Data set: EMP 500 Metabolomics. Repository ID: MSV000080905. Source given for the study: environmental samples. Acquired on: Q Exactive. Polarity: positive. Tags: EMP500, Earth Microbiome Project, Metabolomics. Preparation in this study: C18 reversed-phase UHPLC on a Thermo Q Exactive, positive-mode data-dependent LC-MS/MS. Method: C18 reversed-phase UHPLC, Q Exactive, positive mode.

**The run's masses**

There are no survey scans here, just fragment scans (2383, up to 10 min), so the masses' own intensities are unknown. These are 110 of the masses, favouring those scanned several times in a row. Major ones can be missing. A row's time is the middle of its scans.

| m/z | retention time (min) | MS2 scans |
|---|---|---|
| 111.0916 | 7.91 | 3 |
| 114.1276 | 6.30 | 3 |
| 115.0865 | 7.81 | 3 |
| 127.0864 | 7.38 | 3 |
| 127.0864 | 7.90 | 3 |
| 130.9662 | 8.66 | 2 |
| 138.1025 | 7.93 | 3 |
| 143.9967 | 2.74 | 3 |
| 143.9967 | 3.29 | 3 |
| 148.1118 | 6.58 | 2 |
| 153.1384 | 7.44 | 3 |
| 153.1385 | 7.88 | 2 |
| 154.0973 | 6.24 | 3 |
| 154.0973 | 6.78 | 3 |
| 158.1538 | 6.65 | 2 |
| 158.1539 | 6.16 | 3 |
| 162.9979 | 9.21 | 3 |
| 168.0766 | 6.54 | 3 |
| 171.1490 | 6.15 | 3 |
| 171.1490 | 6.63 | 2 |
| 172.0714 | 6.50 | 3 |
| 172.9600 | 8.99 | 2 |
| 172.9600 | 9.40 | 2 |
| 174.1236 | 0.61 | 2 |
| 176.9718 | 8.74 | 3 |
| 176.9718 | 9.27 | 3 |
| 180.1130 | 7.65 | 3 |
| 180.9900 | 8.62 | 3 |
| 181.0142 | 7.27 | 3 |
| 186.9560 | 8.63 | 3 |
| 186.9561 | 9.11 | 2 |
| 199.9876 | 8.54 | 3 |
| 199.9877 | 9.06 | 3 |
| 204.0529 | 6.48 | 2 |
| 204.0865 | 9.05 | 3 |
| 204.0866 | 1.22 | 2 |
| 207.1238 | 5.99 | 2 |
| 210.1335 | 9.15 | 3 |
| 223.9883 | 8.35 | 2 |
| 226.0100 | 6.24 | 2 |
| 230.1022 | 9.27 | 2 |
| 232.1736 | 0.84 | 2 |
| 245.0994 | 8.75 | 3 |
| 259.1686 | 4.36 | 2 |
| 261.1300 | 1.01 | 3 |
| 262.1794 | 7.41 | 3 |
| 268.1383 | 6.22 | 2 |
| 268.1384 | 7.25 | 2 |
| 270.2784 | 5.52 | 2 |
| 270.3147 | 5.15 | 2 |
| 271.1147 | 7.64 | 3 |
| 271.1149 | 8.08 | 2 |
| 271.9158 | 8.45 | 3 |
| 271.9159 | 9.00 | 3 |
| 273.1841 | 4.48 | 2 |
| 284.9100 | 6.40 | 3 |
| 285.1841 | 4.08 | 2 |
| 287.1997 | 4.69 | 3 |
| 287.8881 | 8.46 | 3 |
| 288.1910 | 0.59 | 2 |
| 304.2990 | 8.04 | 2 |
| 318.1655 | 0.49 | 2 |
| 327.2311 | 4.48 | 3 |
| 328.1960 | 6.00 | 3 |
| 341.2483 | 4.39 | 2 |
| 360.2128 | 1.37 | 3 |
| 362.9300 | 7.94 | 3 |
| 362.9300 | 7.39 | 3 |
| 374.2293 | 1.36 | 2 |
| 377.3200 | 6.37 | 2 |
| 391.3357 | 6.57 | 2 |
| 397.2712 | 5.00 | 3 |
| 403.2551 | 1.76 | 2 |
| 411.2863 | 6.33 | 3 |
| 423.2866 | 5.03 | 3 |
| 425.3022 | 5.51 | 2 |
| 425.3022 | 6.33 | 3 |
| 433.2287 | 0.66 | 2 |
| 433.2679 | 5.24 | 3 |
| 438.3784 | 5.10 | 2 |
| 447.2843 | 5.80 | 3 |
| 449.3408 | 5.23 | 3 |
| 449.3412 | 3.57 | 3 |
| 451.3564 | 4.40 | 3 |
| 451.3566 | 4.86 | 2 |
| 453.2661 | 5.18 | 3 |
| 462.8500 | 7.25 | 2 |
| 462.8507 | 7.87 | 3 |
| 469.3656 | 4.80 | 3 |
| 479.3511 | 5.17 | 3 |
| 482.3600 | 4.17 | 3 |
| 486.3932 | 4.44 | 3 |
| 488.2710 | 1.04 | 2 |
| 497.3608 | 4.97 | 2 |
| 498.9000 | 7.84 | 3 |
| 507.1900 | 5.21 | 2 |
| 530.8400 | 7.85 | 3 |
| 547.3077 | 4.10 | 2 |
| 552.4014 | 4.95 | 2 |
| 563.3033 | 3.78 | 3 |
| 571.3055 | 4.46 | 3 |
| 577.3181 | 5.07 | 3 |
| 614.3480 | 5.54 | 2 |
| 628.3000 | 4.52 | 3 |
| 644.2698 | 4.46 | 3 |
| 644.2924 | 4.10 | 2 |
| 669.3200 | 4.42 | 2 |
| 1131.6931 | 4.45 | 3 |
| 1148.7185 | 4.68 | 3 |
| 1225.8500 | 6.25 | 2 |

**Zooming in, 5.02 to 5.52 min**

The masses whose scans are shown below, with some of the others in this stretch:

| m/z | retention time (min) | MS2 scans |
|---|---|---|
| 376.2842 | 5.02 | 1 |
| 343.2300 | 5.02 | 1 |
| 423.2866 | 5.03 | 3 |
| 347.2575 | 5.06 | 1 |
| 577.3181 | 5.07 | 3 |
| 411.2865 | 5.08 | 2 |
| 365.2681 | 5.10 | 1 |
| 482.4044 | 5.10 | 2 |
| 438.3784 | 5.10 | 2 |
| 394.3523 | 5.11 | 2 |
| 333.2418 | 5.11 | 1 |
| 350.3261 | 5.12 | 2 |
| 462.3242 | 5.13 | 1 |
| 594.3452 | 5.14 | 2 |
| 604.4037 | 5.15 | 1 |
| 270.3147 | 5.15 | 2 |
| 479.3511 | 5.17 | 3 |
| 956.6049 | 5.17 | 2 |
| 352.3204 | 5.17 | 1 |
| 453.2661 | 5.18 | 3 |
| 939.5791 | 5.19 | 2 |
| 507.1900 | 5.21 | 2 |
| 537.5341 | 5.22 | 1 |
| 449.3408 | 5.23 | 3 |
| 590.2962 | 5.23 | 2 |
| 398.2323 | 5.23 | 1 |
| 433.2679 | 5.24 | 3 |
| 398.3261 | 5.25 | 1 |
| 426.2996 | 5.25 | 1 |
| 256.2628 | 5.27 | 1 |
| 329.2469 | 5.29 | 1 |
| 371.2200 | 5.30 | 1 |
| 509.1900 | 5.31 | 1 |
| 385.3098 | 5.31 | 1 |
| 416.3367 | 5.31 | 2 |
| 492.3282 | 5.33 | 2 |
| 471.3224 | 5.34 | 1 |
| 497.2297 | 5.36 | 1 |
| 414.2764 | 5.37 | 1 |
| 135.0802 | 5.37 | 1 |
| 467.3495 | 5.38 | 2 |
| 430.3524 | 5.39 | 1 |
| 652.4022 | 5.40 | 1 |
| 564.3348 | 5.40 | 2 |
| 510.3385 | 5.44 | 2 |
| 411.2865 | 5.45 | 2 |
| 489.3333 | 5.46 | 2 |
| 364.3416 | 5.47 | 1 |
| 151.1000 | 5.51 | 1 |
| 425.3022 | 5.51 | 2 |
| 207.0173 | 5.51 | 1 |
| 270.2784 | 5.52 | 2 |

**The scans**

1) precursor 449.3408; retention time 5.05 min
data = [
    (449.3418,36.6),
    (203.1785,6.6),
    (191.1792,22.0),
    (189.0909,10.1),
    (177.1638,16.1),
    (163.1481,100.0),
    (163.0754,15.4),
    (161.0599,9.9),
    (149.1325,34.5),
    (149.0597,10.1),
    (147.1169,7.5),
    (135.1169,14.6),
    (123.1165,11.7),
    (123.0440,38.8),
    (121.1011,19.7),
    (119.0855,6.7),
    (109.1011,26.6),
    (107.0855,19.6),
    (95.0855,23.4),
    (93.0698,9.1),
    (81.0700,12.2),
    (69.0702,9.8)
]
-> Best ion formula, uncertain: C31H45O2+. Class: Prenol lipids.
Peaks:
69.0702: C5H9+
81.0700: C6H9+
93.0698: C7H9+
95.0855: C7H11+
107.0855: C8H11+
109.1011: C8H13+
119.0855: C9H11+
121.1011: C9H13+
123.0440: C7H7O2+
123.1165: C9H15+
135.1169: C10H15+
147.1169: C11H15+
149.0597: C9H9O2+
149.1325: C11H17+
161.0599: C10H9O2+
163.0754: C10H11O2+
163.1481: C12H19+
177.1638: C13H21+
189.0909: C12H13O2+
191.1792: C14H23+
203.1785: C15H23+
449.3418: precursor

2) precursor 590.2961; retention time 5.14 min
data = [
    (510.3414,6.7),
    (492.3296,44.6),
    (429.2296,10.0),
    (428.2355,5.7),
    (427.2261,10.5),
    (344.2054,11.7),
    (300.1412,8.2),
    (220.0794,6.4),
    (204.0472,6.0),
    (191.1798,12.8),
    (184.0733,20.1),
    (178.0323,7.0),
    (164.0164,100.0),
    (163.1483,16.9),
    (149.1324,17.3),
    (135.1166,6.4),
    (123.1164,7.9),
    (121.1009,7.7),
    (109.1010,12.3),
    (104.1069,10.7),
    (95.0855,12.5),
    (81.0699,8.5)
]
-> Small ions: 163.1483 C12H19+, 149.1324 C11H17+, 135.1166 C10H15+, 123.1164 C9H15+, 121.1009 C9H13+, 109.1010 C8H13+, 104.1069 C5H14NO+, 95.0855 C7H11+, 81.0699 C6H9+.

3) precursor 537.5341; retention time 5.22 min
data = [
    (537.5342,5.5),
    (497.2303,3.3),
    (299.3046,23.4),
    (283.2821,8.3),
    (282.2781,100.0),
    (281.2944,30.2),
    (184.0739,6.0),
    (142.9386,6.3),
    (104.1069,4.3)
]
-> [M+H]+ of C34H68N2O2; a weak lead is N-[2-(hexadecanoylamino)ethyl]hexadecanamide, CCCCCCCCCCCCCCCC(=O)NCCNC(=O)CCCCCCCCCCCCCCC or something close to it. Class: Fatty Acyls.
Peaks:
104.1069: C5H14NO+
281.2944: C18H37N2+
282.2781: C18H36NO+
299.3046: C18H39N2O+
537.5342: precursor

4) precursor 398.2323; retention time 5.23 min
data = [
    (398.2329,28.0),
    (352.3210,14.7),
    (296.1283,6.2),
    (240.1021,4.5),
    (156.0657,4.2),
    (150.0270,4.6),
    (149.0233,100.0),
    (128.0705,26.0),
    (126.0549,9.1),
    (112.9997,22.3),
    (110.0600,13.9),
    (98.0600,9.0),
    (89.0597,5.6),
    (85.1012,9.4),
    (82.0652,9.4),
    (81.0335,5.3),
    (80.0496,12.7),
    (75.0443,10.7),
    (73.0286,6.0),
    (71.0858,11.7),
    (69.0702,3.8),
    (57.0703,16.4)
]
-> Tentative formulas, best first: C24H32NO4+ 0.65. Top candidate: [M+H]+ of C24H31NO4. Assuming C24H32NO4+: fragment formulas: 296.1283 C18H18NO3+, 240.1021 C15H14NO2+, 156.0657 C7H10NO3+, 149.0233 C8H5O3+, 128.0705 C6H10NO2+, 126.0549 C6H8NO2+, 110.0600 C6H8NO+, 98.0600 C5H8NO+, 85.1012 C6H13+, 82.0652 C5H8N+, 81.0335 C5H5O+, 80.0496 C5H6N+, 75.0443 C3H7O2+, 73.0286 C3H5O2+, 71.0858 C5H11+, 57.0703 C4H9+. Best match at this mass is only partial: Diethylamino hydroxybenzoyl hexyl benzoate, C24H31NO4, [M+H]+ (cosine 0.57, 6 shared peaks).

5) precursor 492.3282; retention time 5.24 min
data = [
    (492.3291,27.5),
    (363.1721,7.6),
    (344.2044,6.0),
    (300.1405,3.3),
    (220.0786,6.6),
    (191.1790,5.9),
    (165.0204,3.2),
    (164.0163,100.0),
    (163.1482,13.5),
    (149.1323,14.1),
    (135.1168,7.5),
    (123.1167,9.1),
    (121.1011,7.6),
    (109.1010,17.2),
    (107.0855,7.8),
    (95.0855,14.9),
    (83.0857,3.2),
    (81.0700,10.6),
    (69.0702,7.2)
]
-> Small ions: 163.1482 C12H19+, 149.1323 C11H17+, 135.1168 C10H15+, 123.1167 C9H15+, 121.1011 C9H13+, 109.1010 C8H13+, 107.0855 C8H11+, 95.0855 C7H11+, 81.0700 C6H9+, 69.0702 C5H9+. Tentative formulas, best first: C26H47NNaO6+ 0.10.

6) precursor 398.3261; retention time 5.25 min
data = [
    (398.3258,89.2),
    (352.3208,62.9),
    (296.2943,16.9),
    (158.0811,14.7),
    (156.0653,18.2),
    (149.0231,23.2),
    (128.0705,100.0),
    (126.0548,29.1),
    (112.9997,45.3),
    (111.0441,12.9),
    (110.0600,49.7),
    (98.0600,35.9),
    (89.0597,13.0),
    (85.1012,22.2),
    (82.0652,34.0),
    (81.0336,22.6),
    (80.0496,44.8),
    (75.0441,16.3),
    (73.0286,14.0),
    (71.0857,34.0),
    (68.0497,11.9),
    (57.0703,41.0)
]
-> Best ion formula, uncertain: C23H44NO4+. A better scan would help confirm this.
Peaks:
57.0703: C4H9+
71.0857: C5H11+
73.0286: C3H5O2+
75.0441: C3H7O2+
81.0336: C5H5O+
85.1012: C6H13+
111.0441: C6H7O2+
156.0653: C7H10NO3+
158.0811: C7H12NO3+
296.2943: C19H38NO+
352.3208: C22H42NO2+
398.3258: precursor

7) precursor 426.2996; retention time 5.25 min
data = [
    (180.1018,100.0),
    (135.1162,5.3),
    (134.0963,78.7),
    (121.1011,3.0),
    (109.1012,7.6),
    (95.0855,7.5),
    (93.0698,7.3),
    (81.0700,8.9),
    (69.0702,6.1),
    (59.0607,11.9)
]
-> Ion C27H40NO3+, likely [M+H]+ of C27H39NO3; structure open.
Chance of each structure for C27H39NO3 [M+H]+:
Spongidepsin, C#CCCCC1CC(C)CCC(C)CC(C)C(=O)N(C)C(Cc2ccccc2)C(=O)O1 (44%)
something else (56%)
Peaks:
69.0702: C5H9+
81.0700: C6H9+
93.0698: C7H9+
95.0855: C7H11+
109.1012: C8H13+
134.0963: C9H12N+
135.1162: C10H15+
180.1018: C10H14NO2+

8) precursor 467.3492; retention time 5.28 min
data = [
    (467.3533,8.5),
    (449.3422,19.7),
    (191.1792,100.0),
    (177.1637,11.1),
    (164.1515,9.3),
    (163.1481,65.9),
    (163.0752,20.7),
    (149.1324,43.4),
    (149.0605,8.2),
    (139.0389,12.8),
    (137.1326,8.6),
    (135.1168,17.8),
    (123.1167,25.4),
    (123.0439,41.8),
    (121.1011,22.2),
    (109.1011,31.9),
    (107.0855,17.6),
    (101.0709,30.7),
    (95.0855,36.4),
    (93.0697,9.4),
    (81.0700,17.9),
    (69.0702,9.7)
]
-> Best ion formula, uncertain: C31H47O3+.
Chance of each structure for C31H46O3 [M+H]+:
CC(=CCC1=CC(=O)C=CC1=O)CCCC(C)C(O)CC1C(C)=CCC2C(C)(C)CCCC12C (13%)
CC1=CCC2C(C)(C)CCCC2(C)C1CC(O)C(C)CCCC1(C)C=Cc2cc(O)ccc2O1 (5%)
something else (82%)
Peaks:
69.0702: C5H9+
81.0700: C6H9+
93.0697: C7H9+
95.0855: C7H11+
107.0855: C8H11+
109.1011: C8H13+
121.1011: C9H13+
123.0439: C7H7O2+
123.1167: C9H15+
135.1168: C10H15+
137.1326: C10H17+
139.0389: C7H7O3+
149.0605: C9H9O2+
149.1324: C11H17+
163.0752: C10H11O2+
163.1481: C12H19+
177.1637: C13H21+
191.1792: C14H23+
449.3422: C31H45O2+
467.3533: precursor

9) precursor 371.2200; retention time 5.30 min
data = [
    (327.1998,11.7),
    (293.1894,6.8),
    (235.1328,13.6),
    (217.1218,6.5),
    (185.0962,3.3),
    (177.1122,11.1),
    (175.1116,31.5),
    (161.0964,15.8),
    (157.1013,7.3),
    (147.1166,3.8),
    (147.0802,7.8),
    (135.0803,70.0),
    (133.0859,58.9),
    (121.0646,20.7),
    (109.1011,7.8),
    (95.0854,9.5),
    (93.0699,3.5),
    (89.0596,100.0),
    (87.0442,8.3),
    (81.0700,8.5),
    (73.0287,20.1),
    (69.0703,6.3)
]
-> Best ion formula, uncertain: C23H31O4+. Another ion of the same compound would help confirm this.
Peaks:
69.0703: C5H9+
73.0287: C3H5O2+
81.0700: C6H9+
87.0442: C4H7O2+
95.0854: C7H11+
109.1011: C8H13+
121.0646: C8H9O+
135.0803: C9H11O+
147.0802: C10H11O+
157.1013: C12H13+
161.0964: C11H13O+
175.1116: C12H15O+
217.1218: C14H17O2+
235.1328: C14H19O3+
293.1894: C21H25O+

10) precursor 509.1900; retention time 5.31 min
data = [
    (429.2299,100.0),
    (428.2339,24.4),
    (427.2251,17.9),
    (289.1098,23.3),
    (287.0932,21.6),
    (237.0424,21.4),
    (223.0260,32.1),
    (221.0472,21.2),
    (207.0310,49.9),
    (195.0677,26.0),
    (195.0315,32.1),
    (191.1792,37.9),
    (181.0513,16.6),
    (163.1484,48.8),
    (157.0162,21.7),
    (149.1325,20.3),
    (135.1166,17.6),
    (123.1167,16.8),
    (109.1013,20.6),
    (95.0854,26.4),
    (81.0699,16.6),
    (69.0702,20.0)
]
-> Small ions: 163.1484 C12H19+, 149.1325 C11H17+, 135.1166 C10H15+, 123.1167 C9H15+, 109.1013 C8H13+, 95.0854 C7H11+, 81.0699 C6H9+, 69.0702 C5H9+.

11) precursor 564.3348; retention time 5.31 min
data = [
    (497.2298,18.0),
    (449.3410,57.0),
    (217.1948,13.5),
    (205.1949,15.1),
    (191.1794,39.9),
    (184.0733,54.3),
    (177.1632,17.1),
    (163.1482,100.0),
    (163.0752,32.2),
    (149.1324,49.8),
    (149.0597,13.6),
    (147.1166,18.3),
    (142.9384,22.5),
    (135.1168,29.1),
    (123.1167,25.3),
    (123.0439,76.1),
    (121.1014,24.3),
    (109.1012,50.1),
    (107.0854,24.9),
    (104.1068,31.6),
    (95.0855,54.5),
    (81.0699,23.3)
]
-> Small ions: 163.1482 C12H19+, 149.1324 C11H17+, 147.1166 C11H15+, 135.1168 C10H15+, 123.1167 C9H15+, 121.1014 C9H13+, 109.1012 C8H13+, 107.0854 C8H11+, 104.1068 C5H14NO+, 95.0855 C7H11+, 81.0699 C6H9+. Possible markers: 104.1068 (choline). Tentative formulas, best first: C31H50NO6S+ 0.27.

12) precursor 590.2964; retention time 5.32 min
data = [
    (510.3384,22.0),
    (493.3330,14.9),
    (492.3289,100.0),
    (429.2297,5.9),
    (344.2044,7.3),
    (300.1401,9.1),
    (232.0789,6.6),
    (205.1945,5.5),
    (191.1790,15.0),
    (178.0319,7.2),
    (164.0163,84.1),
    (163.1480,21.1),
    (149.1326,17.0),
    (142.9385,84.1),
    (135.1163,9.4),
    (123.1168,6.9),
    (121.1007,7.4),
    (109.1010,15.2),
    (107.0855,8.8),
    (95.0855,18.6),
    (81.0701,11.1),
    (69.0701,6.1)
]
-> Neutral losses: SO3 to 510.3384. Small ions: 163.1480 C12H19+, 149.1326 C11H17+, 135.1163 C10H15+, 123.1168 C9H15+, 121.1007 C9H13+, 109.1010 C8H13+, 107.0855 C8H11+, 95.0855 C7H11+, 81.0701 C6H9+, 69.0701 C5H9+.

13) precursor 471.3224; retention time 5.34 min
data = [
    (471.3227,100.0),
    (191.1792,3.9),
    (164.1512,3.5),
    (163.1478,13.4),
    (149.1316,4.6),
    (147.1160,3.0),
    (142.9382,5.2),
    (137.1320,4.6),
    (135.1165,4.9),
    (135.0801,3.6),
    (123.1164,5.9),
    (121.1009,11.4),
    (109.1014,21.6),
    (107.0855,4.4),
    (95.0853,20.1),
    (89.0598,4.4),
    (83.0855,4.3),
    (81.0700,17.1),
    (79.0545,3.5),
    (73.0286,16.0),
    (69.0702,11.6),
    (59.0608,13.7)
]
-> Small ions: 163.1478 C12H19+, 149.1316 C11H17+, 147.1160 C11H15+, 137.1320 C10H17+, 135.1165 C10H15+, 123.1164 C9H15+, 121.1009 C9H13+, 109.1014 C8H13+, 107.0855 C8H11+, 95.0853 C7H11+, 89.0598 C4H9O2+, 83.0855 C6H11+, 81.0700 C6H9+, 79.0545 C6H7+, 73.0286 C3H5O2+, 69.0702 C5H9+, 59.0608 C2H7N2+. Possible markers: 89.0598 (polyethylene glycol unit). Tentative formulas, best first: C28H43N2O4+ 0.23.

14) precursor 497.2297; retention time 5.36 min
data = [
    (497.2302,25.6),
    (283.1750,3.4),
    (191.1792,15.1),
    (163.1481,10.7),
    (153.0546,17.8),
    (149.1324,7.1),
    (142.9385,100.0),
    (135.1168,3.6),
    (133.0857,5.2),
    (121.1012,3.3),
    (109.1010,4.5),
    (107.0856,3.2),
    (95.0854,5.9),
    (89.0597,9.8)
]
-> Small ions: 163.1481 C12H19+, 149.1324 C11H17+, 95.0854 C7H11+, 89.0597 C4H9O2+.

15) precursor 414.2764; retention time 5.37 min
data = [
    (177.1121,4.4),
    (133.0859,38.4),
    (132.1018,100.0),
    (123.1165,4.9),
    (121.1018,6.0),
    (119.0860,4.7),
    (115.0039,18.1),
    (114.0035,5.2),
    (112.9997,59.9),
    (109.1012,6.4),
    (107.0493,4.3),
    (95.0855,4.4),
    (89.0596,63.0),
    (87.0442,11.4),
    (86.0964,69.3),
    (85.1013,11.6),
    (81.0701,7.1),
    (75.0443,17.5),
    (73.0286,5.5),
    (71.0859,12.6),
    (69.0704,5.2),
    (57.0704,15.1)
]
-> Tentatively the lipid NAE 22:4 (C24H41NO2, [M+K]+). Another ion of the same compound would help confirm this.
Peaks:
57.0704: C4H9+
69.0704: C5H9+
71.0859: C5H11+
73.0286: C3H5O2+
75.0443: C3H7O2+
81.0701: C6H9+
85.1013: C6H13+
86.0964: C5H12N+
87.0442: C4H7O2+
95.0855: C7H11+
107.0493: C7H7O+
109.1012: C8H13+
112.9997: C3H6KO2+
119.0860: C9H11+
121.1018: C9H13+
123.1165: C9H15+
132.1018: C6H14NO2+

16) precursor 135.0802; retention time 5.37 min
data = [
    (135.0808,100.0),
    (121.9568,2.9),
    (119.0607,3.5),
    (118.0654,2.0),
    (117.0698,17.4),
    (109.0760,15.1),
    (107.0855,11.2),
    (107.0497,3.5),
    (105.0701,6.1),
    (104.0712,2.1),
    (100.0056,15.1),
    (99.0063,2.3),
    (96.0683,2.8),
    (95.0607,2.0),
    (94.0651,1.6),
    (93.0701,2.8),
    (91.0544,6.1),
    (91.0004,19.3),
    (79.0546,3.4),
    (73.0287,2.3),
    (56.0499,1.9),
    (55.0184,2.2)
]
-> Ion C9H11O+, likely [M+H]+ of C9H10O; structure open.

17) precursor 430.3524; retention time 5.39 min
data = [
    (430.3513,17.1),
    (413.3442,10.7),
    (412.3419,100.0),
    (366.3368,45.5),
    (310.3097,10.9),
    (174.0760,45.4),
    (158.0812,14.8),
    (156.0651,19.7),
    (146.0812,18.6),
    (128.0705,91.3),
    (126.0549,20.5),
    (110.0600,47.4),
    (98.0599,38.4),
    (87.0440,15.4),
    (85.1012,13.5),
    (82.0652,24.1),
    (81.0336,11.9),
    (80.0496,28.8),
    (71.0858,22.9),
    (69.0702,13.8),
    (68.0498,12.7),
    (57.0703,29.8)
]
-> Ion C24H48NO5+, likely [M+H]+ of C24H47NO5; structure open.
Peaks:
57.0703: C4H9+
68.0498: C4H6N+
69.0702: C5H9+
71.0858: C5H11+
80.0496: C5H6N+
81.0336: C5H5O+
82.0652: C5H8N+
85.1012: C6H13+
87.0440: C4H7O2+
98.0599: C5H8NO+
110.0600: C6H8NO+
126.0549: C6H8NO2+
128.0705: C6H10NO2+
146.0812: C6H12NO3+
156.0651: C7H10NO3+
158.0812: C7H12NO3+
174.0760: C7H12NO4+
310.3097: C20H40NO+
366.3368: C23H44NO2+
412.3419: C24H46NO4+
430.3513: precursor

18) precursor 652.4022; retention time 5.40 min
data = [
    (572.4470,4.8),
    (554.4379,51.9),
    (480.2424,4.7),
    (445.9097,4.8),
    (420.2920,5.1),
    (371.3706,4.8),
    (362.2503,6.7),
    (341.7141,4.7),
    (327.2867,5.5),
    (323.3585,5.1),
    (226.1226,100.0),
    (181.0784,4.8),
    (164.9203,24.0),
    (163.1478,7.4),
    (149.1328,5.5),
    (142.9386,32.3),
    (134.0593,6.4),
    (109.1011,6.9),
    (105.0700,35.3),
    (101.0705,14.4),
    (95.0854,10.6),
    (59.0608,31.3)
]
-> Small ions: 163.1478 C12H19+, 149.1328 C11H17+, 109.1011 C8H13+, 105.0700 C8H9+, 101.0705 C4H9N2O+, 95.0854 C7H11+, 59.0608 C2H7N2+.

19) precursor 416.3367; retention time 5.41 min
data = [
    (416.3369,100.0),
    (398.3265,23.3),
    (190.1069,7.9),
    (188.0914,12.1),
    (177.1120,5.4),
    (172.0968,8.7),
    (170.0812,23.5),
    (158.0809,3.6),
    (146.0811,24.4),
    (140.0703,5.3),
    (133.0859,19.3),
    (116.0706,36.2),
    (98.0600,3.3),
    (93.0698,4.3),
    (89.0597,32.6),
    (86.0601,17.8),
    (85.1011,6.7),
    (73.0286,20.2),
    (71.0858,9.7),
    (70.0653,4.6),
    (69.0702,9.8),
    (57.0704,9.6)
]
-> Best ion formula, uncertain: C23H46NO5+. A better scan would help confirm this.
Peaks:
57.0704: C4H9+
69.0702: C5H9+
70.0653: C4H8N+
71.0858: C5H11+
73.0286: C3H5O2+
85.1011: C6H13+
86.0601: C4H8NO+
93.0698: C7H9+
98.0600: C5H8NO+
116.0706: C5H10NO2+
140.0703: C7H10NO2+
146.0811: C6H12NO3+
158.0809: C7H12NO3+
170.0812: C8H12NO3+
172.0968: C8H14NO3+
188.0914: C8H14NO4+
190.1069: C8H16NO4+
398.3265: C23H44NO4+
416.3369: precursor

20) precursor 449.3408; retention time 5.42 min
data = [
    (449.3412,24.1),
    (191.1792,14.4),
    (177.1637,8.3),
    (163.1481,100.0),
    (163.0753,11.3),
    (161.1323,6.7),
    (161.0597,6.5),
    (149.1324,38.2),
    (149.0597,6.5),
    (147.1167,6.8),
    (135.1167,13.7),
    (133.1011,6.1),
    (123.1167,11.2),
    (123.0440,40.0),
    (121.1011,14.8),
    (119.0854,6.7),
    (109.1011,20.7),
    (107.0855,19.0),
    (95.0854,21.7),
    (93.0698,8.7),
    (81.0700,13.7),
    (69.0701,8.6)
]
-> Best ion formula, uncertain: C31H45O2+. Class: Prenol lipids.
Peaks:
69.0701: C5H9+
81.0700: C6H9+
93.0698: C7H9+
95.0854: C7H11+
107.0855: C8H11+
109.1011: C8H13+
119.0854: C9H11+
121.1011: C9H13+
123.0440: C7H7O2+
123.1167: C9H15+
133.1011: C10H13+
135.1167: C10H15+
147.1167: C11H15+
149.0597: C9H9O2+
149.1324: C11H17+
161.0597: C10H9O2+
161.1323: C12H17+
163.0753: C10H11O2+
163.1481: C12H19+
177.1637: C13H21+
191.1792: C14H23+
449.3412: precursor

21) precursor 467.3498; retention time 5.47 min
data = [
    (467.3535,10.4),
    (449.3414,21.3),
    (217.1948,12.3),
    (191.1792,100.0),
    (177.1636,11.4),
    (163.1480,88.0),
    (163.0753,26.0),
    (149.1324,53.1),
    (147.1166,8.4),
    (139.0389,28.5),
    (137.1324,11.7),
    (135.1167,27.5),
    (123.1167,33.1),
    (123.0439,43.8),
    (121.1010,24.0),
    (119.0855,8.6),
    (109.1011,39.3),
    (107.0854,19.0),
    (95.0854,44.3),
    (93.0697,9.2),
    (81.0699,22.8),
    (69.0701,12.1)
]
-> Best ion formula, uncertain: C31H47O3+.
Chance of each structure for C31H46O3 [M+H]+:
CC(=CCC1=CC(=O)C=CC1=O)CCCC(C)C(O)CC1C(C)=CCC2C(C)(C)CCCC12C (13%)
CC1=CCC2C(C)(C)CCCC2(C)C1CC(O)C(C)CCCC1(C)C=Cc2cc(O)ccc2O1 (5%)
something else (82%)
Peaks:
69.0701: C5H9+
81.0699: C6H9+
93.0697: C7H9+
95.0854: C7H11+
107.0854: C8H11+
109.1011: C8H13+
119.0855: C9H11+
121.1010: C9H13+
123.0439: C7H7O2+
123.1167: C9H15+
135.1167: C10H15+
137.1324: C10H17+
139.0389: C7H7O3+
147.1166: C11H15+
149.1324: C11H17+
163.0753: C10H11O2+
163.1480: C12H19+
177.1636: C13H21+
191.1792: C14H23+
217.1948: C16H25+
449.3414: C31H45O2+
467.3535: precursor

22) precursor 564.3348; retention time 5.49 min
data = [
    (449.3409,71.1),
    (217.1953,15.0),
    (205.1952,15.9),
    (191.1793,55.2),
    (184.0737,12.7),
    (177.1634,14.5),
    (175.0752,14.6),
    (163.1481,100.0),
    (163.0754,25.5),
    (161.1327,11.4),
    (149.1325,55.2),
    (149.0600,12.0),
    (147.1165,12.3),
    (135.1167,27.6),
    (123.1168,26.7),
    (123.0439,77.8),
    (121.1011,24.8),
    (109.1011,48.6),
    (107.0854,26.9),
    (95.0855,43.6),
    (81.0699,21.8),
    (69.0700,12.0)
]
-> Ion C31H50NO6S+, likely [M+NH4]+ of C31H46O6S; structure open. Class: Prenol lipids. Another ion of the same compound would help confirm this.
Peaks:
69.0700: C5H9+
81.0699: C6H9+
95.0855: C7H11+
107.0854: C8H11+
109.1011: C8H13+
121.1011: C9H13+
123.0439: C7H7O2+
123.1168: C9H15+
135.1167: C10H15+
147.1165: C11H15+
149.0600: C9H9O2+
149.1325: C11H17+
161.1327: C12H17+
163.0754: C10H11O2+
163.1481: C12H19+
175.0752: C11H11O2+
177.1634: C13H21+
191.1793: C14H23+
205.1952: C15H25+
217.1953: C16H25+

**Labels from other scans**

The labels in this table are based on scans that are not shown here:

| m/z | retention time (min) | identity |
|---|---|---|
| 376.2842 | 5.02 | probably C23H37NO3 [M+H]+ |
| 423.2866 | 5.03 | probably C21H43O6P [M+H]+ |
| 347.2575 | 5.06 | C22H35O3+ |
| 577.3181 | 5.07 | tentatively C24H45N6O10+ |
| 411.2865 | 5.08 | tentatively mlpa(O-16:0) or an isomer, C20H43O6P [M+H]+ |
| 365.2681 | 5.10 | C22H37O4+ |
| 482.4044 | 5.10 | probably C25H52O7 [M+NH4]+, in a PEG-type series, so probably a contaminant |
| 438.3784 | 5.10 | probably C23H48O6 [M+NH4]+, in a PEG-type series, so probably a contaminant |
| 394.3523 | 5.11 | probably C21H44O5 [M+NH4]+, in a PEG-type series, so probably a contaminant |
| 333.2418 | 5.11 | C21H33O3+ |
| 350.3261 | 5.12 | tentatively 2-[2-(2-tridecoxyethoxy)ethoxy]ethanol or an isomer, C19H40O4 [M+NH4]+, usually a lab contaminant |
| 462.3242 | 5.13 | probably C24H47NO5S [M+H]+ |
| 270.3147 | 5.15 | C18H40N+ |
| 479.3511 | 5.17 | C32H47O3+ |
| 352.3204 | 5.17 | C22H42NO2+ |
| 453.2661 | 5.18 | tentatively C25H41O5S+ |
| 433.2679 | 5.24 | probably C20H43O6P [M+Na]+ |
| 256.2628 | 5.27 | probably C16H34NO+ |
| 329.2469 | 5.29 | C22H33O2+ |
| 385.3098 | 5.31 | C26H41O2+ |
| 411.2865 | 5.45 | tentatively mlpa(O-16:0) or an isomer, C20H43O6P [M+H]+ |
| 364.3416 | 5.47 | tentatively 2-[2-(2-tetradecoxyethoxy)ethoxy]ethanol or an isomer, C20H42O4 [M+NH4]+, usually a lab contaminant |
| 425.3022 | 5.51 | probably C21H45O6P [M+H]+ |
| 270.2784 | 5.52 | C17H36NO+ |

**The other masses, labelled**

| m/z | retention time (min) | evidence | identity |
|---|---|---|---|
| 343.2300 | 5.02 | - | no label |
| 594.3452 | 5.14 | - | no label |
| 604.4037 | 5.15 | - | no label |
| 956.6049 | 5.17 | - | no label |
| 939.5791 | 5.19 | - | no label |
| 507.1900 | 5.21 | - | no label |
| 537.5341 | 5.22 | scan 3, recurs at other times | tentatively N-[2-(hexadecanoylamino)ethyl]hexadecanamide or an isomer, C34H68N2O2 [M+H]+, usually a lab contaminant (perhaps background, or a peak's tail) |
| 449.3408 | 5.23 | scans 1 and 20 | tentatively C31H45O2+ |
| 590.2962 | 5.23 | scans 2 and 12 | no label |
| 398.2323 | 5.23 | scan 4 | no label |
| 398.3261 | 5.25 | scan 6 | tentatively C23H44NO4+ |
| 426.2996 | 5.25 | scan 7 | probably C27H39NO3 [M+H]+ |
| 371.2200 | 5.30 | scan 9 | tentatively C23H31O4+ |
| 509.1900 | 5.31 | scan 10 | no label |
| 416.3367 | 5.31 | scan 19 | tentatively C23H46NO5+ |
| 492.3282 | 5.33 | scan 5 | no label |
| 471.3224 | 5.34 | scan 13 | no label |
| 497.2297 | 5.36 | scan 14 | no label |
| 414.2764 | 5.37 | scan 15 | tentatively NAE 22:4, C24H41NO2 [M+K]+ |
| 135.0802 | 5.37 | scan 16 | probably C9H10O [M+H]+ |
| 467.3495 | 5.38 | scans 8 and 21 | tentatively C31H47O3+ |
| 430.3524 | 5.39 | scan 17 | probably C24H47NO5 [M+H]+ |
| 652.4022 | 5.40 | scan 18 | no label |
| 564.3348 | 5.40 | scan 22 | probably C31H46O6S [M+NH4]+ |
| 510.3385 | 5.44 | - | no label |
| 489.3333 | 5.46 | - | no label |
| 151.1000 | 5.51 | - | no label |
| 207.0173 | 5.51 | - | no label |